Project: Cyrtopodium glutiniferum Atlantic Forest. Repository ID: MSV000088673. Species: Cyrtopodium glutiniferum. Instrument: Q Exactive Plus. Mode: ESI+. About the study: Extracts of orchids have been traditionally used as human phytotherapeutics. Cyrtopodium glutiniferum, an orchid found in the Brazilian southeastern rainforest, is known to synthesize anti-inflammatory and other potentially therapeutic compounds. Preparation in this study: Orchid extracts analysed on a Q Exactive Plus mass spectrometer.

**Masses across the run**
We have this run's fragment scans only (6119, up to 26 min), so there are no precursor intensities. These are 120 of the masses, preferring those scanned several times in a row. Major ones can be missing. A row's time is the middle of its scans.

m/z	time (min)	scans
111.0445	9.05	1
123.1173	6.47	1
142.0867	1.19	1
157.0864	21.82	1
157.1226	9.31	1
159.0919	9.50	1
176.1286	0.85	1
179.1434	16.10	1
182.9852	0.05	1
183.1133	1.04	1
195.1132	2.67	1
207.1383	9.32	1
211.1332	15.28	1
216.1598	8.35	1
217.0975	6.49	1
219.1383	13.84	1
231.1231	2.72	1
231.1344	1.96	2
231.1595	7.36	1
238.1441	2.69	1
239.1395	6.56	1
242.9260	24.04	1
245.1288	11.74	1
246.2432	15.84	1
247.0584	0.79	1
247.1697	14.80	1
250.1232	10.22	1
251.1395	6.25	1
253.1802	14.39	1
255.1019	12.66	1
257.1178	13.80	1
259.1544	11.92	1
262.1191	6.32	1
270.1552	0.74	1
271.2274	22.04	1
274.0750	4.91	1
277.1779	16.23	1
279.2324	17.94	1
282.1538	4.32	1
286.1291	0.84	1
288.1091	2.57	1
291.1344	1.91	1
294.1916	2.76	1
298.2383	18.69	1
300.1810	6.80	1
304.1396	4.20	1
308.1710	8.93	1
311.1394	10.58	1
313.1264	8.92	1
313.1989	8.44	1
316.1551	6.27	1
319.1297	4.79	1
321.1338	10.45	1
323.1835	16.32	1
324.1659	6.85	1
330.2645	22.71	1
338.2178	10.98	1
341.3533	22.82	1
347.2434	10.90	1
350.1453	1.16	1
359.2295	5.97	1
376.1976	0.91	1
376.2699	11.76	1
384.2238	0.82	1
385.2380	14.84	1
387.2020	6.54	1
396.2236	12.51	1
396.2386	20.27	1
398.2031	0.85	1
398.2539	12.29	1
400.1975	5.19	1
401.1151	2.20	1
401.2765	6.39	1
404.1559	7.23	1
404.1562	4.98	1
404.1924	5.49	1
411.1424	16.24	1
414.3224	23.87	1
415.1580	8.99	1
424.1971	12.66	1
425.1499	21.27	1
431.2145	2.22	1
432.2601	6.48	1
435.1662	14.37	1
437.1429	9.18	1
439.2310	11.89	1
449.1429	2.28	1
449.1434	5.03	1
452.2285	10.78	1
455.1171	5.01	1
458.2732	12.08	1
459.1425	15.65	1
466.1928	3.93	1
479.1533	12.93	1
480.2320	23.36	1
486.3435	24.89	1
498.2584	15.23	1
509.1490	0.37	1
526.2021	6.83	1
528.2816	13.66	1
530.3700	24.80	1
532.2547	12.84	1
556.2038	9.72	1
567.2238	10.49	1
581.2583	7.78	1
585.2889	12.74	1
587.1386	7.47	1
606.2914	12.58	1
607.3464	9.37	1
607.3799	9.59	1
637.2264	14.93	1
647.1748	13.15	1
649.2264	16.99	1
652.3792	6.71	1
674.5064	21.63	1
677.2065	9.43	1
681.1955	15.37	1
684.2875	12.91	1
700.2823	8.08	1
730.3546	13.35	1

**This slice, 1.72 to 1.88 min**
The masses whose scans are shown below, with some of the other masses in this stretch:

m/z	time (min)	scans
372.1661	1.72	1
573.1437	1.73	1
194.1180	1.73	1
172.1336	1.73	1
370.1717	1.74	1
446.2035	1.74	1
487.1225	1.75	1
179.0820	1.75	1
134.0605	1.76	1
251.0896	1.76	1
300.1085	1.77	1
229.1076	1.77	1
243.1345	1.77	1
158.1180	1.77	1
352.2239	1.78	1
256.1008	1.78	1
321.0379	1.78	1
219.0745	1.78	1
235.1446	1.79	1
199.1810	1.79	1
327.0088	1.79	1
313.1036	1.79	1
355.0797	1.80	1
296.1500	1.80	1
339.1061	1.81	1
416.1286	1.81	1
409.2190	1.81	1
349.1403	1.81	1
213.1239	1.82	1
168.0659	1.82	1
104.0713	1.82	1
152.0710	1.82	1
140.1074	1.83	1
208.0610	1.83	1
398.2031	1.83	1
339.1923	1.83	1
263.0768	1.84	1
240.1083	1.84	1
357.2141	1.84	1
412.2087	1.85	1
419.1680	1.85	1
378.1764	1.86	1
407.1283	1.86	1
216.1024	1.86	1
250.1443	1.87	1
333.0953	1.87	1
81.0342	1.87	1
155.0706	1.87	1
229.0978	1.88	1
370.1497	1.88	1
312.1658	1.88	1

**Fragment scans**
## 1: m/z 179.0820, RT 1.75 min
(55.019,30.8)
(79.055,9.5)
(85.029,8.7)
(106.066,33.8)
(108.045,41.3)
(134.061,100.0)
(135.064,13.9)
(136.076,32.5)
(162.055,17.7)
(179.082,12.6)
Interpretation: Composition C9H11N2O2+; not identified further.
Peak formulas, by exact mass: 55.019 C3H3O+ | 79.055 C6H7+ | 85.029 C4H5O2+ | 106.066 C7H8N+ | 108.045 C6H6NO+ | 134.061 C8H8NO+ | 136.076 C8H10NO+ | 162.055 C9H8NO2+ | 179.082 precursor

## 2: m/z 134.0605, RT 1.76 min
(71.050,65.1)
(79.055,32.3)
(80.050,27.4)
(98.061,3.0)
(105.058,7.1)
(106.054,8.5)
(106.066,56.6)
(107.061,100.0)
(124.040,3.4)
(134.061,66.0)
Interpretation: Composition C8H8NO+; not identified further.

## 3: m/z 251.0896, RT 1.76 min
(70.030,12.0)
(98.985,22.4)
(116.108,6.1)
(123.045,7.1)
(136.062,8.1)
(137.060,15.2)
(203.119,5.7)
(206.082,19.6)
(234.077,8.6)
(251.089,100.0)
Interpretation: Low-mass fragments fit 136.062 C5H6N5+, 123.045 C7H7O2+, 116.108 C6H14NO+. Often a marker: 136.062 (protonated adenine); isomers are possible.

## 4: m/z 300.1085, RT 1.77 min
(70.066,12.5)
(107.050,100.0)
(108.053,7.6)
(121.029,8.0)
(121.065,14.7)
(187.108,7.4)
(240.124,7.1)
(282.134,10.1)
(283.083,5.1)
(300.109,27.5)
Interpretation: Best ion formula, uncertain: C13H18NO7+.
Peak formulas, by exact mass: 70.066 C4H8N+ | 107.050 C7H7O+ | 121.029 C7H5O2+ | 121.065 C8H9O+ | 283.083 C13H15O7+ | 300.109 precursor

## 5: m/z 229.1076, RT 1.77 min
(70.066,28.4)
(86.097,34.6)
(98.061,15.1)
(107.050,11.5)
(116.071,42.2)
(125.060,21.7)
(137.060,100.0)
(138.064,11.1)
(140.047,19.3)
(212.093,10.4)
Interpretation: Low-mass fragments fit 125.060 C7H9O2+, 107.050 C7H7O+, 98.061 C5H8NO+, 86.097 C5H12N+, 70.066 C4H8N+. Often a marker: 86.097 (leucine or isoleucine immonium), 70.066 (proline immonium); isomers are possible.

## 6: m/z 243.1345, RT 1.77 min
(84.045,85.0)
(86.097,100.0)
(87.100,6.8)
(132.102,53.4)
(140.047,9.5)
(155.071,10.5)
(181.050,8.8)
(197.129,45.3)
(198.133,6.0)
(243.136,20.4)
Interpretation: Level 3: related to the [M+H]+ ion of Pyroglutamylvaline, CC(C)C(NC(=O)C1CCC(=O)N1)C(=O)O, with +CH2 (+14.0157 Da). Formula C11H18N2O4, [M+H]+. The scaffold is a hypothesis.
Peak formulas, by exact mass: 84.045 C4H6NO+ | 86.097 C5H12N+ | 132.102 C6H14NO2+ | 197.129 C10H17N2O2+ | 243.136 precursor

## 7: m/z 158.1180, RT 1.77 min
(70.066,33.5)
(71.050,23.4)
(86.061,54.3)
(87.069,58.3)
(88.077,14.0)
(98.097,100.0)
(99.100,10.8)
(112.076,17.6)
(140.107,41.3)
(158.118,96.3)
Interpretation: C8H16NO2+; most likely C8H15NO2 as [M+H]+. No structure assigned.
Peak formulas, by exact mass: 70.066 C4H8N+ | 71.050 C4H7O+ | 86.061 C4H8NO+ | 88.077 C4H10NO+ | 98.097 C6H12N+ | 112.076 C6H10NO+ | 140.107 C8H14NO+ | 158.118 precursor

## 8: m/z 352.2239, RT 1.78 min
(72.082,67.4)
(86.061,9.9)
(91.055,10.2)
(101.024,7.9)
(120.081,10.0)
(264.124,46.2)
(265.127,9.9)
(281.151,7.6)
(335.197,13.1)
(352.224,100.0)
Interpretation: C18H30N3O4+; most likely C18H29N3O4 as [M+H]+. No structure assigned.
Peak formulas, by exact mass: 72.082 C4H10N+ | 86.061 C4H8NO+ | 91.055 C7H7+ | 101.024 C4H5O3+ | 120.081 C8H10N+ | 264.124 C14H18NO4+ | 281.151 C14H21N2O4+ | 352.224 precursor

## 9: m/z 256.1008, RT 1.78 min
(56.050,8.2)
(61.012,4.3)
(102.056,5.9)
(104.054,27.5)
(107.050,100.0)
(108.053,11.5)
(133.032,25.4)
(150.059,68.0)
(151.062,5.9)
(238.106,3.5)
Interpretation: C12H18NO3S+; most likely C12H17NO3S as [M+H]+. No structure assigned. Class: Carboxylic acids and derivatives.
Peak formulas, by exact mass: 56.050 C3H6N+ | 61.012 C2H5S+ | 102.056 C4H8NO2+ | 104.054 C4H10NS+ | 107.050 C7H7O+ | 133.032 C5H9O2S+ | 150.059 C5H12NO2S+

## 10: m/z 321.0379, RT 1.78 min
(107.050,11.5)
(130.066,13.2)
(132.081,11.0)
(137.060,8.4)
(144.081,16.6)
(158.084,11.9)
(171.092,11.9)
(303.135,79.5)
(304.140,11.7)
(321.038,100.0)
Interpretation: Best ion formula, uncertain: C13H14KO7+. Another ion of the same compound would help confirm this.

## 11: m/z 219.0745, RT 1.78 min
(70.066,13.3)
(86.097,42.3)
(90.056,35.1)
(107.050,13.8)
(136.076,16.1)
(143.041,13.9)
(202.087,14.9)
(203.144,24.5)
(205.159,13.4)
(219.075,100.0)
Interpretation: Composition C9H12N2NaO3+; not identified further. Another ion of the same compound would help confirm this.

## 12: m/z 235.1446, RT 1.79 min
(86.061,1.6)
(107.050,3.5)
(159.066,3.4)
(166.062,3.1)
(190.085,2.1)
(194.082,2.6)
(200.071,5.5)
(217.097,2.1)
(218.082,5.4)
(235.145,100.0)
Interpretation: Composition C13H19N2O2+; not identified further. Another ion of the same compound would help confirm this.

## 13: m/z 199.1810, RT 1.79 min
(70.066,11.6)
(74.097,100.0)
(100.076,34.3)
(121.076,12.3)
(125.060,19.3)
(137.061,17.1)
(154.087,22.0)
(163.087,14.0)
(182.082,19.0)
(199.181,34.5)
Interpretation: Best ion formula, uncertain: C11H23N2O+.
Structure candidates for C11H22N2O [M+H]+, most likely first: 3-cyclohexyl-1,1-diethylurea, CCN(CC)C(=O)NC1CCCCC1: 32% | other: 68%
Peak formulas, by exact mass: 70.066 C4H8N+ | 74.097 C4H12N+ | 100.076 C5H10NO+ | 199.181 precursor

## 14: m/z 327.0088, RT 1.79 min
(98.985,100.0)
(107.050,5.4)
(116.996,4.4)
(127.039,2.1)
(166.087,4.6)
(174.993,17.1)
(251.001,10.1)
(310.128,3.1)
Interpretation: Best ion formula, uncertain: C9H19Cl3O4P+.

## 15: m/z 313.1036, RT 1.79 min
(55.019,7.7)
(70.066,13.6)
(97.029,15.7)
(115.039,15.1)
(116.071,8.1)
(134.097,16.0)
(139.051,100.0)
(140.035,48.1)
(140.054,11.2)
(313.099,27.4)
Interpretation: C13H17N2O7+; most likely C13H16N2O7 as [M+H]+. No structure assigned.
Peak formulas, by exact mass: 55.019 C3H3O+ | 70.066 C4H8N+ | 97.029 C5H5O2+ | 115.039 C5H7O3+ | 116.071 C5H10NO2+ | 134.097 C9H12N+ | 139.051 C6H7N2O2+ | 140.035 C6H6NO3+

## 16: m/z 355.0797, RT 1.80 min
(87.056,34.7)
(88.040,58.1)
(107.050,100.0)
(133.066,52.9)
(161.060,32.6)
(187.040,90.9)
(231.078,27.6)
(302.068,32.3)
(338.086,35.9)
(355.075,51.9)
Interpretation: Low-mass fragments fit 107.050 C7H7O+, 88.040 C3H6NO2+, 87.056 C3H7N2O+.

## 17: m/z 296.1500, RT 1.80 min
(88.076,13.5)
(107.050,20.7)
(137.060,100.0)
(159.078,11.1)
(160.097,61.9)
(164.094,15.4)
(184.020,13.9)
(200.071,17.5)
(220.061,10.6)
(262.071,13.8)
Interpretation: Candidate ion formulas, none certain: C15H22NO5+, score 0.62. Assuming C15H22NO5+: peaks explained: 200.071 C12H10NO2+, 160.097 C7H14NO3+, 137.060 C8H9O2+, 107.050 C7H7O+, 88.076 C4H10NO+.

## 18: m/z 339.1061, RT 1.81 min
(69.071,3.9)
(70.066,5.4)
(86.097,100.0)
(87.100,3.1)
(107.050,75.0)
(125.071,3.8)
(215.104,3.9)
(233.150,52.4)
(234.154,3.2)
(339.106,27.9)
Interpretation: Low-mass fragments fit 107.050 C7H7O+, 86.097 C5H12N+, 70.066 C4H8N+. Often a marker: 86.097 (leucine or isoleucine immonium); isomers are possible.

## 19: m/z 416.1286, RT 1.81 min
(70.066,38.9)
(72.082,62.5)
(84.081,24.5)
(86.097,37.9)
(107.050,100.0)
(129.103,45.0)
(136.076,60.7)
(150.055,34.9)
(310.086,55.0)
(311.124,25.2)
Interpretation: Low-mass fragments fit 136.076 C8H10NO+, 129.103 C6H13N2O+, 107.050 C7H7O+, 86.097 C5H12N+, 84.081 C5H10N+, 72.082 C4H10N+, 70.066 C4H8N+. Often a marker: 136.076 (tyrosine immonium), 86.097 (leucine or isoleucine immonium), 84.081 (lysine or pipecolate immonium); isomers are possible.

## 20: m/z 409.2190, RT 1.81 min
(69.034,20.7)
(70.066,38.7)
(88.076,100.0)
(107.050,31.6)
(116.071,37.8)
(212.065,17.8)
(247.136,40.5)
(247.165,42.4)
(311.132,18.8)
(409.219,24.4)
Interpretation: Low-mass fragments fit 116.071 C5H10NO2+, 107.050 C7H7O+, 88.076 C4H10NO+, 70.066 C4H8N+, 69.034 C4H5O+. Often a marker: 70.066 (proline immonium); isomers are possible.

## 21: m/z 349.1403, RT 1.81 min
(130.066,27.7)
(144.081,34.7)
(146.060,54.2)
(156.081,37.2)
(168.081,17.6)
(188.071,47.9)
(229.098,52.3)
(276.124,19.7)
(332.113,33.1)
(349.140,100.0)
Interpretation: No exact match. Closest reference: 1-beta-D-Glucopyranosyl-L-tryptophan, NC(Cc1cn(C2OC(CO)C(O)C(O)C2O)c2ccccc12)C(=O)O ([M+H]+ 367.1500), shifted by -18.0106 (-H2O). Ion formula C17H21N2O6+. Likely change: water lost: an anhydro form, or an in-source dehydration ion of the same compound. The scaffold is a hypothesis.
Peak formulas, by exact mass: 130.066 C9H8N+ | 144.081 C10H10N+ | 146.060 C9H8NO+ | 156.081 C11H10N+ | 168.081 C12H10N+ | 188.071 C11H10NO2+ | 229.098 C13H13N2O2+ | 276.124 C15H18NO4+ | 349.140 precursor

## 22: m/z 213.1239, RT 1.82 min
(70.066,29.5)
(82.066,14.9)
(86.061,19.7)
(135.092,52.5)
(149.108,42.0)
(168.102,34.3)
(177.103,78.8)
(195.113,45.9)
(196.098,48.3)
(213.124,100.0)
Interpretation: Composition C10H17N2O3+; not identified further.
Peak formulas, by exact mass: 70.066 C4H8N+ | 82.066 C5H8N+ | 86.061 C4H8NO+ | 135.092 C8H11N2+ | 149.108 C9H13N2+ | 168.102 C9H14NO2+ | 177.103 C10H13N2O+ | 195.113 C10H15N2O2+ | 196.098 C10H14NO3+ | 213.124 precursor

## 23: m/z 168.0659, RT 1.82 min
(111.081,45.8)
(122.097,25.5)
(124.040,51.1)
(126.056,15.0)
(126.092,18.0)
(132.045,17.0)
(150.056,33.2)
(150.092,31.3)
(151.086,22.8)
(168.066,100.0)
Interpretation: Composition C8H10NO3+; not identified further.
Peak formulas, by exact mass: 124.040 C6H6NO2+ | 126.056 C6H8NO2+ | 132.045 C8H6NO+ | 150.056 C8H8NO2+ | 168.066 precursor

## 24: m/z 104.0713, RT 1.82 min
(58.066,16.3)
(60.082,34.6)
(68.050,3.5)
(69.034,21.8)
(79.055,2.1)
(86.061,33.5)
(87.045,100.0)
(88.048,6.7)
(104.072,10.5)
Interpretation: C4H10NO2+; most likely C4H9NO2 as [M+H]+. No structure assigned.
Structure candidates for C4H9NO2 [M+H]+, most likely first: gamma-Aminobutyric acid, NCCCC(=O)O: 36% | other: 64%
Peak formulas, by exact mass: 58.066 C3H8N+ | 60.082 C3H10N+ | 69.034 C4H5O+ | 86.061 C4H8NO+ | 87.045 C4H7O2+ | 104.072 precursor

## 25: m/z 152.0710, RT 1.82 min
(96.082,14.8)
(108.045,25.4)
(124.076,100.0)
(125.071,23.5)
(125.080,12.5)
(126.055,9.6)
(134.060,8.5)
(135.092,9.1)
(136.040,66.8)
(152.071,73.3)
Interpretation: Composition C8H10NO2+; not identified further.
Peak formulas, by exact mass: 96.082 C6H10N+ | 108.045 C6H6NO+ | 124.076 C7H10NO+ | 126.055 C6H8NO2+ | 134.060 C8H8NO+ | 136.040 C7H6NO2+ | 152.071 precursor

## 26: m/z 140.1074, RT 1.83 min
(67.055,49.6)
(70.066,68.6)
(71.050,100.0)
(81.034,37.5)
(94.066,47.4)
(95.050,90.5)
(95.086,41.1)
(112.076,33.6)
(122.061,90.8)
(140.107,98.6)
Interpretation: Comes out with scan 7, and the two masses fit one molecule, C8H15NO2, as [M+H]+ there and [M+H-H2O]+ here. So this ion is probably C8H14NO+.
Peak formulas, by exact mass: 67.055 C5H7+ | 70.066 C4H8N+ | 71.050 C4H7O+ | 81.034 C5H5O+ | 94.066 C6H8N+ | 95.050 C6H7O+ | 95.086 C7H11+ | 112.076 C6H10NO+ | 140.107 precursor

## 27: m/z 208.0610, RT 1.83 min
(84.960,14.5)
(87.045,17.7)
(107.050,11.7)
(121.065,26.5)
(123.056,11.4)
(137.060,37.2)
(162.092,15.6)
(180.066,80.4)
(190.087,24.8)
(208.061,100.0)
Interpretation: Composition C10H10NO4+; not identified further.
Peak formulas, by exact mass: 87.045 C4H7O2+ | 107.050 C7H7O+ | 121.065 C8H9O+ | 137.060 C8H9O2+ | 180.066 C9H10NO3+ | 208.061 precursor

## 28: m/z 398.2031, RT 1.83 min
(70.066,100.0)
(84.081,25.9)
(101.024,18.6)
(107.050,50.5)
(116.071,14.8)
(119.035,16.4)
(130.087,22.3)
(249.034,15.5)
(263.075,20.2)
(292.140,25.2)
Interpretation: Candidate ion formulas, none certain: C16H32NO10+, score 0.56. Assuming C16H32NO10+: assigned product ions: 292.140 C12H22NO7+, 119.035 C4H7O4+, 107.050 C7H7O+, 101.024 C4H5O3+.

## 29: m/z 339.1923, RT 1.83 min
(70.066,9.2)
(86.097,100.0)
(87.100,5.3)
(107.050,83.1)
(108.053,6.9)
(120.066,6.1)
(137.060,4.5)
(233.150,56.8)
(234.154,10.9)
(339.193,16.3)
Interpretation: Candidate ion formulas, none certain: C17H27N2O5+, score 0.61. Top candidate: [M+H]+ of C17H26N2O5. Assuming C17H27N2O5+: peaks explained: 233.150 C10H21N2O4+, 137.060 C8H9O2+, 120.066 C4H10NO3+, 107.050 C7H7O+, 86.097 C5H12N+, 70.066 C4H8N+.

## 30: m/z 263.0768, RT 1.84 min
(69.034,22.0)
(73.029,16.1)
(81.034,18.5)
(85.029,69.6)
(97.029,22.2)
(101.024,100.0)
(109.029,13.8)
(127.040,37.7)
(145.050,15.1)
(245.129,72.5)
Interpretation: Composition C10H15O8+; not identified further.
Peak formulas, by exact mass: 69.034 C4H5O+ | 73.029 C3H5O2+ | 81.034 C5H5O+ | 85.029 C4H5O2+ | 97.029 C5H5O2+ | 101.024 C4H5O3+ | 109.029 C6H5O2+ | 127.040 C6H7O3+ | 145.050 C6H9O4+

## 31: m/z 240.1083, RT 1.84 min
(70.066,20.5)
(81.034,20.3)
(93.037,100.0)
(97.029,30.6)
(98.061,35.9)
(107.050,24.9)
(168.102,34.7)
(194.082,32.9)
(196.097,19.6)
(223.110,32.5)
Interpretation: Low-mass fragments fit 70.066 C4H8N+. Often a marker: 70.066 (proline immonium); isomers are possible.

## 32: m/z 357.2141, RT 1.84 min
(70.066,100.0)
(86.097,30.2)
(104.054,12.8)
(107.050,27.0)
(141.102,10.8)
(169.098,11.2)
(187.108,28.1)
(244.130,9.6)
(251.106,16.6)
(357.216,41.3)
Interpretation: C16H29N4O5+; most likely C16H28N4O5 as [M+H]+. No structure assigned.
Peak formulas, by exact mass: 70.066 C4H8N+ | 86.097 C5H12N+ | 107.050 C7H7O+ | 141.102 C7H13N2O+ | 169.098 C8H13N2O2+ | 187.108 C8H15N2O3+ | 244.130 C10H18N3O4+ | 357.216 precursor

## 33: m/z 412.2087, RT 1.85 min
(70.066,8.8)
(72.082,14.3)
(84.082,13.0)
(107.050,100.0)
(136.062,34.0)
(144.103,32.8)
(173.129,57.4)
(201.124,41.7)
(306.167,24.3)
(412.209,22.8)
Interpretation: Best ion formula, uncertain: C19H30N3O7+. Another ion of the same compound would help confirm this.
Peak formulas, by exact mass: 70.066 C4H8N+ | 72.082 C4H10N+ | 84.082 C5H10N+ | 107.050 C7H7O+ | 144.103 C7H14NO2+ | 173.129 C8H17N2O2+ | 201.124 C9H17N2O3+ | 306.167 C12H24N3O6+ | 412.209 precursor

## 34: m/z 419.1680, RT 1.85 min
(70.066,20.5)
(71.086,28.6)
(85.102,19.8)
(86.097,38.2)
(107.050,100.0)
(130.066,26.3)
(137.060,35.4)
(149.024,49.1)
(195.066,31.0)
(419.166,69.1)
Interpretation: Low-mass fragments fit 130.066 C9H8N+, 107.050 C7H7O+, 86.097 C5H12N+, 85.102 C6H13+, 71.086 C5H11+, 70.066 C4H8N+. Often a marker: 130.066 (indole methylene), 86.097 (leucine or isoleucine immonium), 70.066 (proline immonium); isomers are possible.

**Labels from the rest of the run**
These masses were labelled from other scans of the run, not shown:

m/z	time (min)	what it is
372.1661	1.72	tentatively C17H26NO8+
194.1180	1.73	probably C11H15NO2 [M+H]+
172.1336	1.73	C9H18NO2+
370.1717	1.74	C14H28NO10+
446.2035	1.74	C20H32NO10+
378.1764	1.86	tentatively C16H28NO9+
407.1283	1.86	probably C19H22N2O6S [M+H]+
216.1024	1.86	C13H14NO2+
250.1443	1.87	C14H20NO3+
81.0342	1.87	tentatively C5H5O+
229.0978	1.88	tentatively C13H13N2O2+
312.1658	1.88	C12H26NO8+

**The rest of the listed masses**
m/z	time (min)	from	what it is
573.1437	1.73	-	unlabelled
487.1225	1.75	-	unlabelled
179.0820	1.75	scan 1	C9H11N2O2+
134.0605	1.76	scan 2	probably C8H8NO+
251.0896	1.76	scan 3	unlabelled
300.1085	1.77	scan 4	tentatively C13H18NO7+
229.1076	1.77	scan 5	unlabelled
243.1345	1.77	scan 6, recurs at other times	probably C11H18N2O4 [M+H]+ (perhaps background, or a peak's tail)
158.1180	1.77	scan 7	probably C8H15NO2 [M+H]+
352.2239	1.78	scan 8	probably C18H29N3O4 [M+H]+
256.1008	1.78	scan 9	probably C12H17NO3S [M+H]+
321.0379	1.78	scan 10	tentatively C13H14KO7+
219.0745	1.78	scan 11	probably C9H12N2NaO3+
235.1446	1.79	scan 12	probably C13H19N2O2+
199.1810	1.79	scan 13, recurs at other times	tentatively C11H23N2O+ (perhaps background, or a peak's tail)
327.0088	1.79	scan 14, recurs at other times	tentatively C9H19Cl3O4P+ (perhaps background, or a peak's tail)
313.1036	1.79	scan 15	probably C13H16N2O7 [M+H]+
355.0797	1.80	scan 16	unlabelled
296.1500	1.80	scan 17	unlabelled
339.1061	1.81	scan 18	unlabelled
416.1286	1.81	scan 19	unlabelled
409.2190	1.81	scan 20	unlabelled
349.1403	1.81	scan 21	C17H21N2O6+
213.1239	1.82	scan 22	C10H17N2O3+
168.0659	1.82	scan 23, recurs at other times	C8H10NO3+ (perhaps background, or a peak's tail)
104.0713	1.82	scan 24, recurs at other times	probably C4H9NO2 [M+H]+ (perhaps background, or a peak's tail)
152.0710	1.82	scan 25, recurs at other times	C8H10NO2+ (perhaps background, or a peak's tail)
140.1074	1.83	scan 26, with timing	probably [M+H-H2O]+ of the molecule that gives 158.1180 (C8H15NO2)
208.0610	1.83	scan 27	C10H10NO4+
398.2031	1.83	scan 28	unlabelled
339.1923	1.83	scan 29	unlabelled
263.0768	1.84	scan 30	C10H15O8+
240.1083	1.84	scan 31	unlabelled
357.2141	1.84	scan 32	probably C16H28N4O5 [M+H]+
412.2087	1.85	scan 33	tentatively C19H30N3O7+
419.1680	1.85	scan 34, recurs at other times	unlabelled (perhaps background, or a peak's tail)
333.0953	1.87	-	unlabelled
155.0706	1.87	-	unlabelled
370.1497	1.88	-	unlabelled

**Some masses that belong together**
- At 1.77 min, 2 masses probably come from one molecule, C8H15NO2: 158.1180 [M+H]+ and 140.1074 [M+H-H2O]+.